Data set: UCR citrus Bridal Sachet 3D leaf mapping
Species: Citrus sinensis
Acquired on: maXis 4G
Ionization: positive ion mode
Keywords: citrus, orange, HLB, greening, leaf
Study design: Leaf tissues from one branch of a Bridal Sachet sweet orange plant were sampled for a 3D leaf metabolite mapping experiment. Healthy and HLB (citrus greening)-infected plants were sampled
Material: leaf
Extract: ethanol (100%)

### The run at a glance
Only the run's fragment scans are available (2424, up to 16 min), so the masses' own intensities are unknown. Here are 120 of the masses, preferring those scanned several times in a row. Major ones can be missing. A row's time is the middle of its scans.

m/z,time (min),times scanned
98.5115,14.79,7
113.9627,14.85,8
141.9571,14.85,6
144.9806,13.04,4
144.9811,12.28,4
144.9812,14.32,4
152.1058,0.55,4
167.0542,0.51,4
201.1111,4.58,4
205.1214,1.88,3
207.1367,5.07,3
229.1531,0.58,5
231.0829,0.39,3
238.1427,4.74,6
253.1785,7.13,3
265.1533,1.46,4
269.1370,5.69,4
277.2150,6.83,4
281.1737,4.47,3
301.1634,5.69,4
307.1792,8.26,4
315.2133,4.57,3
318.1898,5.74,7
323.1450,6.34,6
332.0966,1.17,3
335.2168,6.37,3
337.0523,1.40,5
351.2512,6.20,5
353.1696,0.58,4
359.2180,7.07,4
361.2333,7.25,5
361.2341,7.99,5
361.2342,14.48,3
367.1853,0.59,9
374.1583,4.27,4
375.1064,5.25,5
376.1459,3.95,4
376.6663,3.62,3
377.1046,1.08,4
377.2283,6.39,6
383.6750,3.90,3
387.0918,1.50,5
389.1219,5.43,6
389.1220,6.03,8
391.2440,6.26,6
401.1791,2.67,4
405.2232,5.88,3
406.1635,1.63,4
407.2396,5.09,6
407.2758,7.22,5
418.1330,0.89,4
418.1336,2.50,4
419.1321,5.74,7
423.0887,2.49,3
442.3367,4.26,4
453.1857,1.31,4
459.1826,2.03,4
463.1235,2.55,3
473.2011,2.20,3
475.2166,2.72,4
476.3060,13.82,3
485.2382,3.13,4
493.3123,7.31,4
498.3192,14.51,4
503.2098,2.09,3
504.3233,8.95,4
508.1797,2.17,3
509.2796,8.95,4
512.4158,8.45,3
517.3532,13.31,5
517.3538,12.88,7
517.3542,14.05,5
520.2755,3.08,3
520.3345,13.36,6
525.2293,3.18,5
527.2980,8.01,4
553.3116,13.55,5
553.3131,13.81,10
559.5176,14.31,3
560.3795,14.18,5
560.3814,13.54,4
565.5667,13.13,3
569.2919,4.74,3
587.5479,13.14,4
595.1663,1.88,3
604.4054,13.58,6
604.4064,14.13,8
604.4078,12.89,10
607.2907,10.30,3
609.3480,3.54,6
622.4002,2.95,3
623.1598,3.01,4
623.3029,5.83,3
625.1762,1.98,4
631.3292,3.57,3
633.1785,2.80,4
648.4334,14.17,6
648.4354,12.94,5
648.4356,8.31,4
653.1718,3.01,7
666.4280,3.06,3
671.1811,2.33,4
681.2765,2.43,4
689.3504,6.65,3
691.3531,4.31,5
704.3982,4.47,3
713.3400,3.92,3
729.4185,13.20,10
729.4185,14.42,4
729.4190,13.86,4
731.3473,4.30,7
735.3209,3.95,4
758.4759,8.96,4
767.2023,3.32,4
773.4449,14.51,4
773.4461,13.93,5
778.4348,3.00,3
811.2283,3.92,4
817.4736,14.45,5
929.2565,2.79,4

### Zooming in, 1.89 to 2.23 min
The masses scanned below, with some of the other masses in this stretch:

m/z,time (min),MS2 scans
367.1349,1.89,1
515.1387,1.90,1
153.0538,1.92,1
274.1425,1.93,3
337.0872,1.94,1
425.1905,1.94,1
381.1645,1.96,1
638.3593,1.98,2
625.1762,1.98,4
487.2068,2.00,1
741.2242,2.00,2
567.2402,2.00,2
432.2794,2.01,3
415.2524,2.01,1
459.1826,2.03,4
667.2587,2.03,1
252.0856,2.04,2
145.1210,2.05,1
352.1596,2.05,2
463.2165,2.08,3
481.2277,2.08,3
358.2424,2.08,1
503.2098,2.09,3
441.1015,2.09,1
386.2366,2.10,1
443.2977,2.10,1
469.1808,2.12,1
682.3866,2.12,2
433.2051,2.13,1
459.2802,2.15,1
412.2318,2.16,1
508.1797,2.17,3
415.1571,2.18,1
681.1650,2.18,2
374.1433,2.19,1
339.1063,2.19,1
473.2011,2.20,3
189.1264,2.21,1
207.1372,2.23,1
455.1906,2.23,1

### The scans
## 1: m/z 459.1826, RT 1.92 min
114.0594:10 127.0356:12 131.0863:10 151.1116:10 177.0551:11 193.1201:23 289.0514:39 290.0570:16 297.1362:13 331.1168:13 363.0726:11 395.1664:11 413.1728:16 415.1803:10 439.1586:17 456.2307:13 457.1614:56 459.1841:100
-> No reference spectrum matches. No confident formula. Neutral losses: CH2O2 to 413.1728, CH2O2 + H2O to 395.1664.

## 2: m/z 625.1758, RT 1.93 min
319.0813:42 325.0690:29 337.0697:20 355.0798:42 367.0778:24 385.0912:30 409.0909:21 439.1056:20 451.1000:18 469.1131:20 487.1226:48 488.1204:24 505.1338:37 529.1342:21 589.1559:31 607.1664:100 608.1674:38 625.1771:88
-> The ion is C28H33O16+. This scan alone may not settle the call. Estimated probability 0.96.
Peaks: 319.0813 = C16H15O7+; 325.0690 = C18H13O6+; 337.0697 = C19H13O6+; 355.0798 = C19H15O7+; 367.0778 = C20H15O7+; 385.0912 = C20H17O8+; 439.1056 = C16H23O14+; 469.1131 = C17H25O15+; 487.1226 = C24H23O11+; 505.1338 = C24H25O12+; 529.1342 = C26H25O12+; 589.1559 = C28H29O14+ (loss of 2 H2O); 607.1664 = C28H31O15+ (loss of H2O); 625.1771 = C28H33O16+ precursor

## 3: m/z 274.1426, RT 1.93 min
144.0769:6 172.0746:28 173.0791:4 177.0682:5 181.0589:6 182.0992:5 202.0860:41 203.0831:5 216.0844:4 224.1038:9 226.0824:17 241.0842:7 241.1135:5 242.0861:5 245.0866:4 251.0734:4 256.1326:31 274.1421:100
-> The ion is C16H20NO3+. This scan alone may not settle the call. Estimated probability 0.96.
Peaks: 172.0746 = C11H10NO+; 177.0682 = C14H9+; 202.0860 = C12H12NO2+ (loss of C4H8O); 203.0831 = C16H11+; 256.1326 = C16H18NO2+ (loss of H2O); 274.1421 = C16H20NO3+ precursor
Ranked candidates: 0.28 Edulinine, COc1c(CC(O)C(C)(C)O)c(=O)n(C)c2ccccc12 as [M+H-H2O]+; 0.12 COc1c(CC2OC2(C)C)c(=O)n(C)c2ccccc12 as [M+H]+; 0.11 Orijanone, COc1c(CC(=O)C(C)C)c(=O)n(C)c2ccccc12 as [M+H]+; 0.06 C=C(C)C(O)Cc1c(OC)c2ccccc2n(C)c1=O as [M+H]+; 0.43 something else

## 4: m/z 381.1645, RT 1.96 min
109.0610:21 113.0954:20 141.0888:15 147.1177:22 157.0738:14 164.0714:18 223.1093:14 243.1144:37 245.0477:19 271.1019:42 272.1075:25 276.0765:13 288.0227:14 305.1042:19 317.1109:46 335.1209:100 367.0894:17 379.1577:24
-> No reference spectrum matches. No confident formula. Neutral losses: C2H6O to 335.1209.

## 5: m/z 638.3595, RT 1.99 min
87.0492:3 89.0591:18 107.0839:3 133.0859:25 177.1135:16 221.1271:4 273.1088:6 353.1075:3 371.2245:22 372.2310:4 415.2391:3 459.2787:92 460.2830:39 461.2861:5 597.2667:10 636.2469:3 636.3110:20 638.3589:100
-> Best ion formula, uncertain: C26H56NO16+. Estimated probability 0.68.
Peaks: 89.0591 = C4H9O2+; 133.0859 = C6H13O3+; 273.1088 = C16H17O4+; 371.2245 = C16H35O9+; 459.2787 = C20H43O11+; 638.3589 = C26H56NO16+ precursor
Ranked candidates for C26H52O16 [M+NH4]+: 0.13 OCCOCCOCCOCCOCCOCCOCCOCCOCCOCCOC1OC(CO)C(O)C(O)C1O (in silico); 0.87 something else

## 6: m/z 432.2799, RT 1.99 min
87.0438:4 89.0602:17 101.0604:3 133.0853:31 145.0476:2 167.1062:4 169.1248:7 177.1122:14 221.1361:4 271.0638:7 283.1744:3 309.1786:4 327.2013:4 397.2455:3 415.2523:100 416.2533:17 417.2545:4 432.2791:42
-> Likely Nonaethylene glycol, OCCOCCOCCOCCOCCOCCOCCOCCOCCO (C18H38O10, [M+NH4]+). Estimated probability 0.84. Likely class: Organooxygen compounds.
Peaks: 87.0438 = C4H7O2+; 89.0602 = C4H9O2+ from *CCOCCO; 133.0853 = C6H13O3+ from *CCOCCOCCO; 167.1062 = C10H15O2+; 177.1122 = C8H17O4+ from *CCOCCOCCOCCO; 415.2523 = C18H39O10+ (loss of NH3); 432.2791 = C18H42NO10+ precursor
Ranked candidates for C18H38O10 [M+NH4]+: 0.84 Nonaethylene glycol, OCCOCCOCCOCCOCCOCCOCCOCCOCCO; 0.16 something else

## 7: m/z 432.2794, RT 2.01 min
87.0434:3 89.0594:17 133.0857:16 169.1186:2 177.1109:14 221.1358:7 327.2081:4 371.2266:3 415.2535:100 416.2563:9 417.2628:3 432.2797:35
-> Likely Nonaethylene glycol, OCCOCCOCCOCCOCCOCCOCCOCCOCCO (C18H38O10, [M+NH4]+). Estimated probability 0.85. Likely class: Organooxygen compounds.
Peaks: 89.0594 = C4H9O2+ from *CCOCCO; 133.0857 = C6H13O3+ from *CCOCCOCCO; 177.1109 = C8H17O4+ from *CCOCCOCCOCCO; 221.1358 = C10H21O5+ from *CCOCCOCCOCCOCCO; 415.2535 = C18H39O10+ (loss of NH3); 432.2797 = C18H42NO10+ precursor
Ranked candidates for C18H38O10 [M+NH4]+: 0.85 Nonaethylene glycol, OCCOCCOCCOCCOCCOCCOCCOCCOCCO; 0.15 something else

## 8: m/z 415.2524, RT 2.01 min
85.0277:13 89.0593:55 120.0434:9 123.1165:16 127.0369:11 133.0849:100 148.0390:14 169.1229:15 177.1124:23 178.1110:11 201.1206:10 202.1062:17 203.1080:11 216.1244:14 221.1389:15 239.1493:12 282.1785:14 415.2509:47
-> Appears at about the same time as scan 6, and the two masses fit one molecule, C18H38O10, as [M+NH4]+ there and [M+H]+ here. Likely Nonaethylene glycol, OCCOCCOCCOCCOCCOCCOCCOCCOCCO (C18H38O10, [M+H]+). Estimated probability 0.83.
Peaks: 85.0277 = C4H5O2+; 89.0593 = C4H9O2+ from *CCOCCO; 123.1165 = C9H15+; 133.0849 = C6H13O3+ from *CCOCCOCCO; 169.1229 = C10H17O2+; 177.1124 = C8H17O4+ from *CCOCCOCCOCCO; 221.1389 = C10H21O5+ from *CCOCCOCCOCCOCCO; 239.1493 = C10H23O6+ from *OCCOCCOCCOCCOCCO; 415.2509 = C18H39O10+ precursor
Ranked candidates for C18H38O10 [M+H]+: 0.83 Nonaethylene glycol, OCCOCCOCCOCCOCCOCCOCCOCCOCCO; 0.17 something else

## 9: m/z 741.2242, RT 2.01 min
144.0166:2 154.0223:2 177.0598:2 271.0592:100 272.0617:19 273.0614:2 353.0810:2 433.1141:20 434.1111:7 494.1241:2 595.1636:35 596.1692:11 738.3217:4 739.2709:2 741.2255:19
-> Likely formula C33H40O19 ([M+H]+, ion C33H41O19+). Estimated probability 0.85.
Peaks: 271.0592 = C15H11O5+; 595.1636 = C27H31O15+; 741.2255 = C33H41O19+ precursor

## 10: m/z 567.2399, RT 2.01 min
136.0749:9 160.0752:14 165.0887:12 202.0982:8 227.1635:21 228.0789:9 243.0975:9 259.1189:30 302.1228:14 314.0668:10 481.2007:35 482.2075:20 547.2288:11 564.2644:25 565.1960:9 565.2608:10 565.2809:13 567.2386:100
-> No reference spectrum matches. No confident formula. Neutral losses: HF to 547.2288.

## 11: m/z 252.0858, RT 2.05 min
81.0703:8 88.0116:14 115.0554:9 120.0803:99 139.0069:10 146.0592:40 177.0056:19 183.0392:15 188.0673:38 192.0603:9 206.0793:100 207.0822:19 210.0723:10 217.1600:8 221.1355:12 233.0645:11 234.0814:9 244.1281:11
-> Likely n-carboxyacetyl-d-phenylalanine, O=C(O)CC(=O)NC(Cc1ccccc1)C(=O)O (C12H13NO5, [M+H]+). Estimated probability 0.70. Likely class: Carboxylic acids and derivatives.
Peaks: 81.0703 = C6H9+; 115.0554 = C9H7+; 120.0803 = C8H10N+ phenylalanine immonium; 146.0592 = C9H8NO+; 206.0793 = C11H12NO3+ (loss of CH2O2)
Ranked candidates for C12H13NO5 [M+H]+: 0.70 n-carboxyacetyl-d-phenylalanine, O=C(O)CC(=O)NC(Cc1ccccc1)C(=O)O; 0.30 something else

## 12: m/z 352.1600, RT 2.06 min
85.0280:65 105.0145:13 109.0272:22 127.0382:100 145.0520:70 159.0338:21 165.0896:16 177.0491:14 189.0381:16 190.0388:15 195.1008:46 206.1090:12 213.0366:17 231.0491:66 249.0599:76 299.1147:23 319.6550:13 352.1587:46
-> The ion is C14H26NO9+. This scan alone may not settle the call. Estimated probability 0.97.
Peaks: 85.0280 = C4H5O2+; 109.0272 = C6H5O2+; 127.0382 = C6H7O3+; 165.0896 = C10H13O2+; 189.0381 = C7H9O6+; 195.1008 = C11H15O3+; 249.0599 = C9H13O8+; 352.1587 = C14H26NO9+ precursor

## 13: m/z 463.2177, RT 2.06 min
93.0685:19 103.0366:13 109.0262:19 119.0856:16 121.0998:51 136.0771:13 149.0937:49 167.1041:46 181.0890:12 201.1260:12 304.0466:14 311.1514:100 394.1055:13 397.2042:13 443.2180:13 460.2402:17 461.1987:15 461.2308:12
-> Best ion formula, uncertain: C21H35O11+. This scan alone may not settle the call.

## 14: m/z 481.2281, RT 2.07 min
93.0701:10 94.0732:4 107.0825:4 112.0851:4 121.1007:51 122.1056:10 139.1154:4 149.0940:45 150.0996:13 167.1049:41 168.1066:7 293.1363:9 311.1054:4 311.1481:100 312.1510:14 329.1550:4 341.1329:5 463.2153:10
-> The ion is C21H37O12+. Estimated probability 0.94.
Peaks: 93.0701 = C7H9+; 121.1007 = C9H13+; 149.0940 = C10H13O+; 167.1049 = C10H15O2+; 463.2153 = C21H35O11+ (loss of H2O)

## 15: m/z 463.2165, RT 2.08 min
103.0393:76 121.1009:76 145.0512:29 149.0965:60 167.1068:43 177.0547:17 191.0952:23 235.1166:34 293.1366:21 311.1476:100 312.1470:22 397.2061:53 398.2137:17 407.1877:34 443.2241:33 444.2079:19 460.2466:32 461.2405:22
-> Best ion formula, uncertain: C21H35O11+. This scan alone may not settle the call. Estimated probability 0.77.
Peaks: 103.0393 = C4H7O3+; 121.1009 = C9H13+; 149.0965 = C10H13O+; 167.1068 = C10H15O2+; 177.0547 = C10H9O3+; 235.1166 = C10H19O6+; 311.1476 = C16H23O6+; 397.2061 = C17H33O10+ (loss of C4H2O); 407.1877 = C18H31O10+ (loss of C3H4O)

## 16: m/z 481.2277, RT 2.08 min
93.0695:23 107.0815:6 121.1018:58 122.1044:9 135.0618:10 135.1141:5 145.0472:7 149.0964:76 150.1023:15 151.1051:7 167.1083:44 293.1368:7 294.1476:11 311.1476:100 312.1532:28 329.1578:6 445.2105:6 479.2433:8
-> The ion is C21H37O12+.

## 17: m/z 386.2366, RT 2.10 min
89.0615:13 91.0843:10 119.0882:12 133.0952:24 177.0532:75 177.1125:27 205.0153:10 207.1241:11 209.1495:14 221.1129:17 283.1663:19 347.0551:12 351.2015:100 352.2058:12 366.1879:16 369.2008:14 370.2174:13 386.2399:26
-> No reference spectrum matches. No confident formula. Fragments with one fitting formula: 133.0952 C5H13N2O2+.

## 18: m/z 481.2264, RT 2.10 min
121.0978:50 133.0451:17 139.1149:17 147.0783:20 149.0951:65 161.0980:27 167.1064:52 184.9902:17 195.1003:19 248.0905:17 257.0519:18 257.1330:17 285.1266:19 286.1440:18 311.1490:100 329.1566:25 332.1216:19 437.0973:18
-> The ion is C21H37O12+. This scan alone may not settle the call. Some main peaks are unassigned, so the spectrum may be mixed.

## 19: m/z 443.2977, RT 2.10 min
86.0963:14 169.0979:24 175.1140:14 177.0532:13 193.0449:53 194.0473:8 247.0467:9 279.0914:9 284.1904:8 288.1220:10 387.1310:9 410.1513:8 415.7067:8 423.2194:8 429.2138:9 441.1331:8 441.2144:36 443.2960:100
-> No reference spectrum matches. No confident formula. Fragments with one fitting formula: 86.0963 C5H12N+. Often a marker: 86.0963 (leucine or isoleucine immonium); isomers are possible.

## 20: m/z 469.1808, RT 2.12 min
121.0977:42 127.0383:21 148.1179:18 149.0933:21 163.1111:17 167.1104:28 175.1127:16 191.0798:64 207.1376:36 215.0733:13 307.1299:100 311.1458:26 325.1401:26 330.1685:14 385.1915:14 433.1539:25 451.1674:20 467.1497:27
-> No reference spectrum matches. No confident formula. Neutral losses: H2O to 451.1674, C6H10O5 to 307.1299.

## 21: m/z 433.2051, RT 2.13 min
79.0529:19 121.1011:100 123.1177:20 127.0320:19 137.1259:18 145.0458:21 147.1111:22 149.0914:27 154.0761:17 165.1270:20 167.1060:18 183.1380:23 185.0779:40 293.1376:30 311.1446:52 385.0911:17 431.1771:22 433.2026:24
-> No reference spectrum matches. No confident formula. Fragments with one fitting formula: 147.1111 C6H15N2O2+, 123.1177 C9H15+, 121.1011 C9H13+.

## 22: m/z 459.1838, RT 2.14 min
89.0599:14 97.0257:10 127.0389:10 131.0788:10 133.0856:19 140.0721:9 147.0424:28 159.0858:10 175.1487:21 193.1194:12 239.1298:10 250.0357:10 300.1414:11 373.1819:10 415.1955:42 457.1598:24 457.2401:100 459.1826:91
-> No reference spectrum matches. No confident formula. Neutral losses: CO2 to 415.1955, C3H2O3 to 373.1819. Fragments with one fitting formula: 89.0599 C4H9O2+.

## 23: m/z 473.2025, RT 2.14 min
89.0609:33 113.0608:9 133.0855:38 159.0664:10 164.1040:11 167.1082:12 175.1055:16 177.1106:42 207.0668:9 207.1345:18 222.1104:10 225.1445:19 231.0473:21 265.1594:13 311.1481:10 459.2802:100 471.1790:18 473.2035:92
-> Best ion formula, uncertain: C22H33O11+. This scan alone may not settle the call.

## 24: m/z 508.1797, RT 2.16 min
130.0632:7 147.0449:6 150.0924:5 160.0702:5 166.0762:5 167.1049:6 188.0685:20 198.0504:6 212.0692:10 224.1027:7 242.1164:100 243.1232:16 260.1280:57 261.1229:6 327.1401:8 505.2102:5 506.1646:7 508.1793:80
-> Likely formula C24H29NO11 ([M+H]+, ion C24H30NO11+). This scan alone may not settle the call. Estimated probability 0.86.
Peaks: 130.0632 = C9H8N+; 147.0449 = C9H7O2+; 167.1049 = C10H15O2+; 188.0685 = C11H10NO2+; 212.0692 = C13H10NO2+; 242.1164 = C15H16NO2+; 243.1232 = C12H19O5+; 260.1280 = C15H18NO3+; 327.1401 = C16H23O7+; 508.1793 = C24H30NO11+ precursor

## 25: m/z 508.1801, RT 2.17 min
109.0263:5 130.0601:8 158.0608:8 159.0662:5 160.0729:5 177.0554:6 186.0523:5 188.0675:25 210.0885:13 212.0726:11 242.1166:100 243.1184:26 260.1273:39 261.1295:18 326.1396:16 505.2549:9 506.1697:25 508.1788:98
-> Likely formula C24H29NO11 ([M+H]+, ion C24H30NO11+). Estimated probability 0.87. Likely class: Quinolines and derivatives.
Peaks: 158.0608 = C10H8NO+; 177.0554 = C10H9O3+; 242.1166 = C15H16NO2+; 260.1273 = C15H18NO3+; 326.1396 = C19H20NO4+; 508.1788 = C24H30NO11+ precursor

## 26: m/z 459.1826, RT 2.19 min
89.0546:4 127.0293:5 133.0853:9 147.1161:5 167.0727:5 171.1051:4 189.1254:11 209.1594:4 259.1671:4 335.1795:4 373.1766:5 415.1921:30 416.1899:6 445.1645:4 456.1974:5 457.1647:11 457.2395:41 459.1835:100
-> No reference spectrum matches. No confident formula. Neutral losses: CO2 to 415.1921.

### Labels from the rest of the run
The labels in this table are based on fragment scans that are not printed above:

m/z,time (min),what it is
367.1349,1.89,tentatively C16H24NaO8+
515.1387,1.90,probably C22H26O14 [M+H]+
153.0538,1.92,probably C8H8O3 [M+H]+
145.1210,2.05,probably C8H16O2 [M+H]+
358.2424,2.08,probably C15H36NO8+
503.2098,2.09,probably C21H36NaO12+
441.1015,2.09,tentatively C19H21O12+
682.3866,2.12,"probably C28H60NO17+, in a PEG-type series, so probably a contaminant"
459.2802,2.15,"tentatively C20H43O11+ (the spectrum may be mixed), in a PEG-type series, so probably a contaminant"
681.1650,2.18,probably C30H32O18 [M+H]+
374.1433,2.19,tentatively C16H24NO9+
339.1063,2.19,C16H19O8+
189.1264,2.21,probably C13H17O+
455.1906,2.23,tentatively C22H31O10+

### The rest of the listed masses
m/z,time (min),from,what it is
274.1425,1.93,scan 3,probably C16H20NO3+
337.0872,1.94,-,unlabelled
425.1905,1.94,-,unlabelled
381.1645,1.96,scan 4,unlabelled
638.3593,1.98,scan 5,"tentatively C26H56NO16+, in a PEG-type series, so probably a contaminant"
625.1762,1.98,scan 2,probably C28H33O16+
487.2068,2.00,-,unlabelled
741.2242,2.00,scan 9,probably C33H40O19 [M+H]+
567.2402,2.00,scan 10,unlabelled
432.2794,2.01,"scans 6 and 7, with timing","probably [M+NH4]+ of the molecule that gives 415.2524 (likely Nonaethylene glycol), usually a lab contaminant"
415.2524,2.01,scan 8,"likely Nonaethylene glycol, C18H38O10 [M+H]+, usually a lab contaminant"
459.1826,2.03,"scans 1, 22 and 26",unlabelled
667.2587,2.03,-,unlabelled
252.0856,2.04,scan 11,"likely n-carboxyacetyl-d-phenylalanine, C12H13NO5 [M+H]+"
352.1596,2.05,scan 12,probably C14H26NO9+
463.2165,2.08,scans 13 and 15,tentatively C21H35O11+
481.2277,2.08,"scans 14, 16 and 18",C21H37O12+
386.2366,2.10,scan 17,unlabelled
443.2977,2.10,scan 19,unlabelled
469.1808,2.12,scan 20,unlabelled
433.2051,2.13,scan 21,unlabelled
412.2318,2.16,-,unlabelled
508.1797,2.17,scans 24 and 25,probably C24H29NO11 [M+H]+
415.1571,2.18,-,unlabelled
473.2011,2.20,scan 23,tentatively C22H33O11+
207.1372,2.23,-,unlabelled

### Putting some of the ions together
- At 2.01 min, 2 masses probably come from one molecule, likely Nonaethylene glycol (C18H38O10), usually a lab contaminant: 415.2524 [M+H]+ and 432.2794 [M+NH4]+.